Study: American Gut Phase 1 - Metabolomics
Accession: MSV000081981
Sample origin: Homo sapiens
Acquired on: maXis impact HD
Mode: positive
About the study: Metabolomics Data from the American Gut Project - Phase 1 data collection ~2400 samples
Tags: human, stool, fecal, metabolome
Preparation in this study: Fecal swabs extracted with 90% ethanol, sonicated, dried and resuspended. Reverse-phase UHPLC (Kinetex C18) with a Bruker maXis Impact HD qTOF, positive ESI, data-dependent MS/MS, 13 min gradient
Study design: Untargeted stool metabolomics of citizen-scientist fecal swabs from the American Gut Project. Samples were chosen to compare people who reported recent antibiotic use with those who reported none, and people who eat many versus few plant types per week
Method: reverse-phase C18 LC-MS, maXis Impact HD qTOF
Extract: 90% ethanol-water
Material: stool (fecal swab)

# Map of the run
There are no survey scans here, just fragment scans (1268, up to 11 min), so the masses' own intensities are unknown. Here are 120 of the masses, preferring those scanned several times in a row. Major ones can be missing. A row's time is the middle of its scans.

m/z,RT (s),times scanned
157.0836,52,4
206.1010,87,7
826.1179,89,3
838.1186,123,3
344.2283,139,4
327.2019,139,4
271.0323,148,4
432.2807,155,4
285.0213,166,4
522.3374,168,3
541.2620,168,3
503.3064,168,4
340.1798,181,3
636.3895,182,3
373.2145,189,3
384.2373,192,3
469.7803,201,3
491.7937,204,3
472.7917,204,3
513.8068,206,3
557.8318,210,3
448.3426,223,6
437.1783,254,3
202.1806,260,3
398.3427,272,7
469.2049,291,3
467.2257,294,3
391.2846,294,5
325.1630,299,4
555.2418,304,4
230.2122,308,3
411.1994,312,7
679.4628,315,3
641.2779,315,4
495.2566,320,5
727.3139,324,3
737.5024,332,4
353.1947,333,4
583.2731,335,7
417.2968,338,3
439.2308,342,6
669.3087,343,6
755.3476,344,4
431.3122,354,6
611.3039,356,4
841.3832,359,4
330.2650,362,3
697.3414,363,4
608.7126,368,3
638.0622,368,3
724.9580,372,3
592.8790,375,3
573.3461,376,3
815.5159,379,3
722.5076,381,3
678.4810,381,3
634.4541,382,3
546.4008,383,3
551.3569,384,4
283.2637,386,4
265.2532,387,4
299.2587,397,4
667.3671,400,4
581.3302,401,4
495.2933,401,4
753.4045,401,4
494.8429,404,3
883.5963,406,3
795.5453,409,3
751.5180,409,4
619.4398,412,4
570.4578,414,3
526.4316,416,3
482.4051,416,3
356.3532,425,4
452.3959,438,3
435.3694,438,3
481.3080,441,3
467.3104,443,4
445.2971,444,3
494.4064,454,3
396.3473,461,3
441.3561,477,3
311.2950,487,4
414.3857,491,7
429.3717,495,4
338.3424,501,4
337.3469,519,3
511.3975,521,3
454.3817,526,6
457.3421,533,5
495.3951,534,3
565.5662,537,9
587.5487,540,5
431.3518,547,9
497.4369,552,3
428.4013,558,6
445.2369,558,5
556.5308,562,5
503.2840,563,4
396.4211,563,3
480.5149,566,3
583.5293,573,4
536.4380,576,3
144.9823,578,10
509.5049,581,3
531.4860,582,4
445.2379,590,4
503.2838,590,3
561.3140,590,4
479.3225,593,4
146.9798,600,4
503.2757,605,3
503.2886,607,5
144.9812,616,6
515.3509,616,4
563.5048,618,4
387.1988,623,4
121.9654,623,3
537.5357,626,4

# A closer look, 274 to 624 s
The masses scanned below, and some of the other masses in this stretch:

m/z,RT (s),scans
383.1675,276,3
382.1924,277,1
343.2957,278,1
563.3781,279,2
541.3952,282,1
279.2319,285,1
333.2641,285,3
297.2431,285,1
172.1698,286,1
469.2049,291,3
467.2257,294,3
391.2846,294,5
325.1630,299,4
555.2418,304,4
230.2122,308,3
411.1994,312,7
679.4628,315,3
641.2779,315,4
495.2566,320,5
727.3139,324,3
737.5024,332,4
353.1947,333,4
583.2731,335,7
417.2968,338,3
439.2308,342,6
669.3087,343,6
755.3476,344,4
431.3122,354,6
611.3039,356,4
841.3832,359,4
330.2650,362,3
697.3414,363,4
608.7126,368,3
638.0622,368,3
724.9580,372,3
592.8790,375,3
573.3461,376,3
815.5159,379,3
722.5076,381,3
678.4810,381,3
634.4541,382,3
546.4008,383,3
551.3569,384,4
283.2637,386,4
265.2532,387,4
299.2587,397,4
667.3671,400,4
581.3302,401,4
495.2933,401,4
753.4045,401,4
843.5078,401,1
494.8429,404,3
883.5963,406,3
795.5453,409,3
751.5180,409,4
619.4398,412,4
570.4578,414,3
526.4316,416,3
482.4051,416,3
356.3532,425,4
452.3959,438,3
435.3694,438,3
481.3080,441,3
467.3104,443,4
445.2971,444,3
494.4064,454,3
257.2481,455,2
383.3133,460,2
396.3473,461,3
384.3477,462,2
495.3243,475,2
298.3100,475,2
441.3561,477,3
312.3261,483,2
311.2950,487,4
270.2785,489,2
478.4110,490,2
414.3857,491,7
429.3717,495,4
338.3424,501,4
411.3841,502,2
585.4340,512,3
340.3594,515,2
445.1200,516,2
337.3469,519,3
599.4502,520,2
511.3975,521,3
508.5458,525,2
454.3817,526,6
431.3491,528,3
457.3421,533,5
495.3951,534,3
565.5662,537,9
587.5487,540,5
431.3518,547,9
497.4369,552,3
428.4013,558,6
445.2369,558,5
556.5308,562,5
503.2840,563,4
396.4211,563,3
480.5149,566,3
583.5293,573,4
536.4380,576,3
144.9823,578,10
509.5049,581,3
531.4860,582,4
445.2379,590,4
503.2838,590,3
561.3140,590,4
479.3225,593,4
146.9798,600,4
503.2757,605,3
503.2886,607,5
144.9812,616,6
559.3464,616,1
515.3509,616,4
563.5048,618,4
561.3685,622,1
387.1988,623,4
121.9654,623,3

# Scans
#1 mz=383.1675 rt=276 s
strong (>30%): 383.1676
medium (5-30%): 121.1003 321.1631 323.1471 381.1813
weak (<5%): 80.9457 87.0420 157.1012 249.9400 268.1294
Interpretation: Best ion formula, uncertain: C17H28NaO8+.

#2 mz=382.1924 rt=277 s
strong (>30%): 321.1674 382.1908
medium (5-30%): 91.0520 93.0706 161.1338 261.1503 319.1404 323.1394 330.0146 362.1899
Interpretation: Best ion formula, uncertain: C22H25FN3O2+. This scan alone may not settle the call.

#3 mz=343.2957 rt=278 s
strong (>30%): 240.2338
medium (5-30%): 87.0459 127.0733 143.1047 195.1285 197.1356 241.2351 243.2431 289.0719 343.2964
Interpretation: Best ion formula, uncertain: C19H39N2O3+.

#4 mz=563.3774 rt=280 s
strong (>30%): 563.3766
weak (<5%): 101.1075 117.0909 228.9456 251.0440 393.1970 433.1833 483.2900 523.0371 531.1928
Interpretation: The ion is C27H56NaO10+. This ion alone may not settle the call.

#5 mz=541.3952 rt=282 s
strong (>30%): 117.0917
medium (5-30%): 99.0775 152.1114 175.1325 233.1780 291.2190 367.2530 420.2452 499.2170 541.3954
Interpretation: [M+H]+ of C27H56O10, probably PPG (9), CC(O)COC(C)COC(C)COC(C)COC(C)COC(C)COC(C)COC(C)COC(C)CO. Class: Organooxygen compounds.
Peaks: 541.3954 C27H57O10+ precursor; 175.1325 C9H19O3+; 117.0917 C6H13O2+
Ranked candidates for C27H56O10 [M+H]+: PPG (9), CC(O)COC(C)COC(C)COC(C)COC(C)COC(C)COC(C)COC(C)COC(C)CO: 0.83; something else: 0.17

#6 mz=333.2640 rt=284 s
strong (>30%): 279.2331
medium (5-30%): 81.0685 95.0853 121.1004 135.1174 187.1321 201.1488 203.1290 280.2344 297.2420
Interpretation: The ion is C18H37O5+. This scan alone may not settle the call.

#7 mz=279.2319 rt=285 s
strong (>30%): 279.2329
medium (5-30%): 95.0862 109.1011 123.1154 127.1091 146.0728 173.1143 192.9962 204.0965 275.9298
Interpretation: Best ion formula, uncertain: C18H31O2+.

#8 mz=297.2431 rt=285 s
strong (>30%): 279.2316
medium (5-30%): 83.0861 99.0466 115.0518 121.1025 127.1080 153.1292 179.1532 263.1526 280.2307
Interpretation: Ion C18H33O3+, likely [M+H]+ of C18H32O3; structure open.
Peaks: 279.2316 C18H31O2+ (loss of H2O); 83.0861 C6H11+

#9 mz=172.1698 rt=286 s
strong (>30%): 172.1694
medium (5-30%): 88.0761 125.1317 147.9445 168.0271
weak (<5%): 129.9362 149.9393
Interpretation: Ion C10H22NO+, likely [M+H]+ of C10H21NO; structure open.

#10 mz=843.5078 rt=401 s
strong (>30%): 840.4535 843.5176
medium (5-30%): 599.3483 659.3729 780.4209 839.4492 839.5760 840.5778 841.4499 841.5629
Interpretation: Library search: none. Formula: undetermined.

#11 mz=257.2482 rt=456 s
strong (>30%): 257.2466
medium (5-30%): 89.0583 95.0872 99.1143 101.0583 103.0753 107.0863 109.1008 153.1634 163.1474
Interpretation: Ion C16H33O2+, likely [M+H]+ of C16H32O2; structure open.

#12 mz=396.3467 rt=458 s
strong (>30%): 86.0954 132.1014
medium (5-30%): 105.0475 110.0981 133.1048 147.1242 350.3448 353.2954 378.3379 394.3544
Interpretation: Tentatively the lipid FA 18:1 amide of leucine (C24H45NO3, [M+H]+). This scan alone may not settle the call.
Peaks: 378.3379 C24H44NO2+ (loss of H2O); 132.1014 C6H14NO2+; 86.0954 C5H12N+

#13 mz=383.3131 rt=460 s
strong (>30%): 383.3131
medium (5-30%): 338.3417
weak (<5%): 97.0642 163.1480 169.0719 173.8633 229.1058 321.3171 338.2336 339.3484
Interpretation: Best ion formula, uncertain: C21H44NaO4+. This ion alone may not settle the call.

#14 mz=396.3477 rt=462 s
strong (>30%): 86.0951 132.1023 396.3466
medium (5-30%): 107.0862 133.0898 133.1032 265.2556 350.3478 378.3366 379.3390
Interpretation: Tentatively the lipid FA 18:1 amide of leucine (C24H45NO3, [M+H]+). This scan alone may not settle the call.
Peaks: 396.3466 C24H46NO3+ precursor; 378.3366 C24H44NO2+ (loss of H2O); 132.1023 C6H14NO2+; 107.0862 C8H11+

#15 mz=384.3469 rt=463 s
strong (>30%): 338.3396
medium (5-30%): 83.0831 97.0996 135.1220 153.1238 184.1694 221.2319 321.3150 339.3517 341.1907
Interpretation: Ion C23H46NO3+, likely [M+H]+ of C23H45NO3; structure open.
Peaks: 338.3396 C22H44NO+ (loss of CH2O2); 321.3150 C22H41O+ (loss of CH5NO2); 184.1694 C11H22NO+
Ranked candidates for C23H45NO3 [M+H]+: Serinolamide A, CCCCCCCCCCCCCC=CCCC(=O)N(C)C(CO)COC: 0.10; 5-(octadecylamino)-5-oxopentanoic acid, CCCCCCCCCCCCCCCCCCNC(=O)CCCC(=O)O: 0.03; 2-amino-2-pentanoyloctadecanoic acid, CCCCCCCCCCCCCCCCC(N)(C(=O)O)C(=O)CCCC: 0.03; something else: 0.84

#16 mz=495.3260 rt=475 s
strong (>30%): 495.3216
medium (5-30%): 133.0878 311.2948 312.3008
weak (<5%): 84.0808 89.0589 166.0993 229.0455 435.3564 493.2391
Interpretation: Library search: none. Formula: undetermined. By mass alone: 89.0589 C4H9O2+, 84.0808 C5H10N+.

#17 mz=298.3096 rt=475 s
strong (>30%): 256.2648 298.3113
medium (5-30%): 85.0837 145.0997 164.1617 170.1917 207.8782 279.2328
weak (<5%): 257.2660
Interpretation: Best ion formula, uncertain: C19H40NO+.

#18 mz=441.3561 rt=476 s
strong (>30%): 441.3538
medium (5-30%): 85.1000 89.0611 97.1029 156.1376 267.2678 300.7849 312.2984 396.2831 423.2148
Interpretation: Best ion formula, uncertain: C26H49O5+. This scan alone may not settle the call.

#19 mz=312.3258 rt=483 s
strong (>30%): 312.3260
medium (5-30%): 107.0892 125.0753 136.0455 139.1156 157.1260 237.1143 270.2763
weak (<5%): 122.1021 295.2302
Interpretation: Best ion formula, uncertain: C20H42NO+. This scan alone may not settle the call.

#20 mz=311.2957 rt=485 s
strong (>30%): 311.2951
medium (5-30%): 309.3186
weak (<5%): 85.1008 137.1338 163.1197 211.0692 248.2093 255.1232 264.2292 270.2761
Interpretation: Best ion formula, uncertain: C20H39O2+. This scan alone may not settle the call.

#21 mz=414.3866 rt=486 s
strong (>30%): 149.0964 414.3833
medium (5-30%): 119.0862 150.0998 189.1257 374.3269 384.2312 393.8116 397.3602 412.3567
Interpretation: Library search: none. Formula: undetermined. By mass alone: 149.0964 C10H13O+, 119.0862 C9H11+.

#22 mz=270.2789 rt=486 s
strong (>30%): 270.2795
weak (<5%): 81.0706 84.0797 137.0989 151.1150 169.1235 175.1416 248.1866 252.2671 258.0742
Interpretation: Best ion formula, uncertain: C17H36NO+.

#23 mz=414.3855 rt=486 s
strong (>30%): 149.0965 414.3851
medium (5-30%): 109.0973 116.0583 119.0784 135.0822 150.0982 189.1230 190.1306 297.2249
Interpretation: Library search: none. Formula: undetermined. By mass alone: 149.0965 C10H13O+.

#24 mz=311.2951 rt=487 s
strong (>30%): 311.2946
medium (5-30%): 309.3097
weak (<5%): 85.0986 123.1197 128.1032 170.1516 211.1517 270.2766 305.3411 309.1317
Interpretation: The ion is C20H39O2+. This scan alone may not settle the call.

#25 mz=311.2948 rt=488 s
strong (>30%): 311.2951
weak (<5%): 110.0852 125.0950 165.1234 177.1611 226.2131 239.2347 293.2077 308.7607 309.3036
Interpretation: Best ion formula, uncertain: C20H39O2+.

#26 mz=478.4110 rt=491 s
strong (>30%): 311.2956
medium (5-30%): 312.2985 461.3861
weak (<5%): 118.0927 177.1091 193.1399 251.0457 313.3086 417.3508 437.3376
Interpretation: The ion is C26H56NO6+. Much of the strong signal is not assigned to this ion.

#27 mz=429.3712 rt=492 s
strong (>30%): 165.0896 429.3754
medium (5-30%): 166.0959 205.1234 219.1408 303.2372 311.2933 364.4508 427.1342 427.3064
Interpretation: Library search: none. Formula: undetermined.

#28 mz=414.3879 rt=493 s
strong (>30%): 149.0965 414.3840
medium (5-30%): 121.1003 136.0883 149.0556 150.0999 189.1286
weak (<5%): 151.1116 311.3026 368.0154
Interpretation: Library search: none. Formula: undetermined. By mass alone: 149.0965 C10H13O+, 121.1003 C9H13+.

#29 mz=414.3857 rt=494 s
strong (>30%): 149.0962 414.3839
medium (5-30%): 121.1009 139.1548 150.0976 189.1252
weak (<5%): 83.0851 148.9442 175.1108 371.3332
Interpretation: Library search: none. Formula: undetermined. By mass alone: 149.0962 C10H13O+, 121.1009 C9H13+.

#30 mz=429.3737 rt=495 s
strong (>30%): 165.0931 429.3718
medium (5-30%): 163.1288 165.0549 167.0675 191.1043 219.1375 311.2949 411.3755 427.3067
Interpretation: The ion is C29H49O2+. This scan alone may not settle the call. Much of the strong signal is not assigned to this ion.

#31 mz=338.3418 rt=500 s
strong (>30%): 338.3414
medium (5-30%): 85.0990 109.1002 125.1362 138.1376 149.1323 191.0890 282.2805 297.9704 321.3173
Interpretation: Best ion formula, uncertain: C22H44NO+.

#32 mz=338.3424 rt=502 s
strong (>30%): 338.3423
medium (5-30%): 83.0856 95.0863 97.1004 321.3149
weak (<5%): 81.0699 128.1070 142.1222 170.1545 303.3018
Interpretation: Ion C22H44NO+, likely [M+H]+ of C22H43NO; structure open. Class: Fatty Acyls.
Peaks: 338.3423 C22H44NO+ precursor; 321.3149 C22H41O+ (loss of NH3); 170.1545 C10H20NO+ (loss of C12H24); 142.1222 C8H16NO+ (loss of C14H28); 128.1070 C7H14NO+; 97.1004 C7H13+; 95.0863 C7H11+; 83.0856 C6H11+; 81.0699 C6H9+

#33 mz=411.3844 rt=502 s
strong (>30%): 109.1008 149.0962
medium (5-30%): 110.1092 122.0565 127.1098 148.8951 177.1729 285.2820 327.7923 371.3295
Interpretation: Best ion formula, uncertain: C26H51O3+.
Peaks: 149.0962 C10H13O+; 109.1008 C8H13+
Ranked candidates for C26H50O3 [M+H]+: 4-(oxolan-2-yl)butan-2-yl octadecanoate, CCCCCCCCCCCCCCCCCC(=O)OC(C)CCC1CCCO1: 0.11; 6-(oxiran-2-yl)hexyl octadecanoate, CCCCCCCCCCCCCCCCCC(=O)OCCCCCCC1CO1: 0.05; something else: 0.84

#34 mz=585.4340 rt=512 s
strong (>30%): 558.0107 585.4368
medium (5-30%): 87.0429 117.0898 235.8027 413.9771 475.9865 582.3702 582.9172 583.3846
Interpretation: Best ion formula, uncertain: C31H62NaO8+. This scan alone may not settle the call. Much of the strong signal is not assigned to this ion.

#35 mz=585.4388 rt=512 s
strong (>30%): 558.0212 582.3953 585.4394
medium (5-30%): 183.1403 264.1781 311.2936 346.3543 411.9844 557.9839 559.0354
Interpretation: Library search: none. Formula: undetermined.

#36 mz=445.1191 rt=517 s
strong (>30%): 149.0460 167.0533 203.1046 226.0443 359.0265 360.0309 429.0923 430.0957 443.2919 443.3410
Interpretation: Best ion formula, uncertain: C20H26KN2O5S+. This scan alone may not settle the call.

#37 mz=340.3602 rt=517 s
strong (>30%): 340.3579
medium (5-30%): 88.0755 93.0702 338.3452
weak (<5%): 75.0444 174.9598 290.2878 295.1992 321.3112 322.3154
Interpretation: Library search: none. Formula: undetermined. By mass alone: 93.0702 C7H9+, 88.0755 C4H10NO+, 75.0444 C3H7O2+.

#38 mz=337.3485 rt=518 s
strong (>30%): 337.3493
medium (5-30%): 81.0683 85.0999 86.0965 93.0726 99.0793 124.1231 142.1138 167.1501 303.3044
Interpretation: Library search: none. Formula: undetermined. By mass alone: 86.0965 C5H12N+.

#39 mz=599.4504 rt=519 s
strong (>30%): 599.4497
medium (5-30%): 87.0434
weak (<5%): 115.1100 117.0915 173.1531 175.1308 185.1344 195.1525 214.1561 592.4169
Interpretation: Best ion formula, uncertain: C32H64NaO8+. This ion alone may not settle the call.

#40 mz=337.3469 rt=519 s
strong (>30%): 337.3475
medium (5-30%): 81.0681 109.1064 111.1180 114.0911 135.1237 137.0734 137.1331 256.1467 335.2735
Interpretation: Best ion formula, uncertain: C23H45O+. This scan alone may not settle the call.

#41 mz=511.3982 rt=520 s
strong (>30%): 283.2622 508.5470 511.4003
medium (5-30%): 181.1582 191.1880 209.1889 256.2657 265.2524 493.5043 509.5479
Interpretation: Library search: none. Formula: undetermined.

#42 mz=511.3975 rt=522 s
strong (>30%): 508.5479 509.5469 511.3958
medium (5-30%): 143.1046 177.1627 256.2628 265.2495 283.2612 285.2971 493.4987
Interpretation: Best ion formula, uncertain: C28H56NaO6+. This scan alone may not settle the call.

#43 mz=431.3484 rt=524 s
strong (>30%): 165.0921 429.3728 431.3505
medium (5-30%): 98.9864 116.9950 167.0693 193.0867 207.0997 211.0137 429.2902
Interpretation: Best ion formula, uncertain: C26H48NaO3+. This ion alone may not settle the call.

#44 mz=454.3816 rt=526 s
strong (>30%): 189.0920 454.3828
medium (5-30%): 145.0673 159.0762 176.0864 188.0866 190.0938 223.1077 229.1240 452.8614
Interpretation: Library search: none. Formula: undetermined. By mass alone: 159.0762 C6H11N2O3+.

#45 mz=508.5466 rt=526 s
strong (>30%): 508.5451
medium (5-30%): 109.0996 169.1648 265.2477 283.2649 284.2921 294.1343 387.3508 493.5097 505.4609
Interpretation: Best ion formula, uncertain: C34H70NO+. This scan alone may not settle the call.

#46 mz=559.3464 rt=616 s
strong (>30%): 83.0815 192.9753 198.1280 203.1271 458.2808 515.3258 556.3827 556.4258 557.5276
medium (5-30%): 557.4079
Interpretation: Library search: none. Formula: undetermined.

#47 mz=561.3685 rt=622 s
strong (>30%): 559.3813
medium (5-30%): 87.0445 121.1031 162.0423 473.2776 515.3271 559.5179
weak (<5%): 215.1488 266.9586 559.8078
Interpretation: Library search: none. Formula: undetermined. Losses from the precursor: C2H6O to 515.3271. By mass alone: 87.0445 C4H7O2+.

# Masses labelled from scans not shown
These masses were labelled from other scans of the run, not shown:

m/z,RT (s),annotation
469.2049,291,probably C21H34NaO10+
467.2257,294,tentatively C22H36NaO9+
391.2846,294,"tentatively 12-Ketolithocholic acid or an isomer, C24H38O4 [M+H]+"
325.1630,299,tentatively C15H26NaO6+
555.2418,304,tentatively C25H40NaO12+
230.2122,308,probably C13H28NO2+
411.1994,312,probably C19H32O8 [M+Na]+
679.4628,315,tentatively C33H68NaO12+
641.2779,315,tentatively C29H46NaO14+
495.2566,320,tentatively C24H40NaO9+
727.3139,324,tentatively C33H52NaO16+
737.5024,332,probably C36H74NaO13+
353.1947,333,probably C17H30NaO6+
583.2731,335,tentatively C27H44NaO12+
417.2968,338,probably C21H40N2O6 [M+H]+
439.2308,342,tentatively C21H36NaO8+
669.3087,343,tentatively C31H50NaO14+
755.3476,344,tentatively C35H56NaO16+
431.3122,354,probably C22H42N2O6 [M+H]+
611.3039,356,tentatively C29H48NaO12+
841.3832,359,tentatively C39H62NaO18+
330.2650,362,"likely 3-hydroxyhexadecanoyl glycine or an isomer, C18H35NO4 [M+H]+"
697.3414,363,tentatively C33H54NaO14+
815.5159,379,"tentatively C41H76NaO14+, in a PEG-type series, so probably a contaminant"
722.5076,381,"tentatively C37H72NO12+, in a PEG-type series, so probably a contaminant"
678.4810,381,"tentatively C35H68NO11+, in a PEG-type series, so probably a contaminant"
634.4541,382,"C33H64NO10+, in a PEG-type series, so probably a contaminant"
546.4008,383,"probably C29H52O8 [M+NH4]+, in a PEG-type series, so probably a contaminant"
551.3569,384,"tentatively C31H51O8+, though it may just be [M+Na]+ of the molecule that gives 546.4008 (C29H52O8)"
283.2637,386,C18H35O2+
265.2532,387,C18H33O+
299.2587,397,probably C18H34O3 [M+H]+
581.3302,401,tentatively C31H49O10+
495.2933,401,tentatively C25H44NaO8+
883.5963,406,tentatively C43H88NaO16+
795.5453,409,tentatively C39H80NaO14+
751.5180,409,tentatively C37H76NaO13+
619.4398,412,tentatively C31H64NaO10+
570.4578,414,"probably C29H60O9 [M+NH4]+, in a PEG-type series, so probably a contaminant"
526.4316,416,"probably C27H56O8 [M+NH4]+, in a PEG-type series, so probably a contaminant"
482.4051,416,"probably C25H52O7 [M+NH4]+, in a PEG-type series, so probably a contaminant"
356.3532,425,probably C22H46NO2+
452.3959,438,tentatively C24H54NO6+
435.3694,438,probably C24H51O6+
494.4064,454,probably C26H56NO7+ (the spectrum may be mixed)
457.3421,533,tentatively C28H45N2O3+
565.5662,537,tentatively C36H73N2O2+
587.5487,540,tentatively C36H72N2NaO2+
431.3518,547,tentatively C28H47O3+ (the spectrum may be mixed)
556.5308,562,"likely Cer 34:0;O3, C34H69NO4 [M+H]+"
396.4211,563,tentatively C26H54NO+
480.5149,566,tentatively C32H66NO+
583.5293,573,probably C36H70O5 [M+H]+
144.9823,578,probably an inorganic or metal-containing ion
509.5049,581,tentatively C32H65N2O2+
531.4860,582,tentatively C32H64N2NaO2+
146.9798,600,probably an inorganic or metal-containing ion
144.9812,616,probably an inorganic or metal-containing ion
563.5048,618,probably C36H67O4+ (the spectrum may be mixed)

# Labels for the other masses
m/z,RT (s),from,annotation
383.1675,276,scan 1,tentatively C17H28NaO8+
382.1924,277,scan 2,tentatively C22H25FN3O2+
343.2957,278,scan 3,tentatively C19H39N2O3+
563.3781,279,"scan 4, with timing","probably [M+Na]+ of the molecule that gives 541.3952 (likely PPG (9)), usually a lab contaminant"
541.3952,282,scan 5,"likely PPG (9), C27H56O10 [M+H]+, usually a lab contaminant"
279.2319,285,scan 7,tentatively C18H31O2+
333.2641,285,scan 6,probably C18H37O5+
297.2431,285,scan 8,probably C18H32O3 [M+H]+
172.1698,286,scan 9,probably C10H21NO [M+H]+
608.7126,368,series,"probably a PEG-type polymer or detergent, in a series 44.026 Da apart in neutral mass"
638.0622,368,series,"probably a PEG-type polymer or detergent, in a series 44.026 Da apart in neutral mass"
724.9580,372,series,"probably a PEG-type polymer or detergent, in a series 44.026 Da apart in neutral mass"
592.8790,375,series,"probably a PEG-type polymer or detergent, in a series 44.026 Da apart in neutral mass"
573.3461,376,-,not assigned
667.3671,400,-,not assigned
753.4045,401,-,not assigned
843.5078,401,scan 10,not assigned
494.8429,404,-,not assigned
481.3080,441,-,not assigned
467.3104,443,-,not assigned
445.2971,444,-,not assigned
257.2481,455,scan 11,probably C16H32O2 [M+H]+
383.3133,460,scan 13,tentatively C21H44NaO4+
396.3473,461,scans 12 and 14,"tentatively FA 18:1 amide of leucine, C24H45NO3 [M+H]+"
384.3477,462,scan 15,probably C23H45NO3 [M+H]+
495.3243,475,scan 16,not assigned
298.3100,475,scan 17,tentatively C19H40NO+
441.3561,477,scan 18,tentatively C26H49O5+
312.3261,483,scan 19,tentatively C20H42NO+
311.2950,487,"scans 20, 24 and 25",tentatively C20H39O2+
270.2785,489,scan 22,tentatively C17H36NO+
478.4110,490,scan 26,probably C26H56NO6+ (the spectrum may be mixed)
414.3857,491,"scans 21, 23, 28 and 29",not assigned
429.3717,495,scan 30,probably C29H49O2+ (the spectrum may be mixed)
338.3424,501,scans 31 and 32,probably C22H43NO [M+H]+
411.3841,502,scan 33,tentatively C26H51O3+
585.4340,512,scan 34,tentatively C31H62NaO8+ (the spectrum may be mixed)
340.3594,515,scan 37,not assigned
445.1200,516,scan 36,tentatively C20H26KN2O5S+
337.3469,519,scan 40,tentatively C23H45O+
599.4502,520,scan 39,tentatively C32H64NaO8+
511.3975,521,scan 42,tentatively C28H56NaO6+
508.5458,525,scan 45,tentatively C34H70NO+
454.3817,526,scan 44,not assigned
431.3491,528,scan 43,tentatively C26H48NaO3+
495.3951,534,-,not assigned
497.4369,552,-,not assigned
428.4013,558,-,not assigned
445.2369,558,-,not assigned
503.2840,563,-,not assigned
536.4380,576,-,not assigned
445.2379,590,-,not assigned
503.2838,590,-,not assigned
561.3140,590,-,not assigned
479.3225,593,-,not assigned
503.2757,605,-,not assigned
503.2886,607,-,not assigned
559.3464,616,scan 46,not assigned
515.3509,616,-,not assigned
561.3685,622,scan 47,not assigned
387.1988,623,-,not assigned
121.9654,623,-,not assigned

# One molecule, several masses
- At 282 s, 2 masses probably come from one molecule, likely PPG (9) (C27H56O10), usually a lab contaminant: 541.3952 [M+H]+ and 563.3781 [M+Na]+.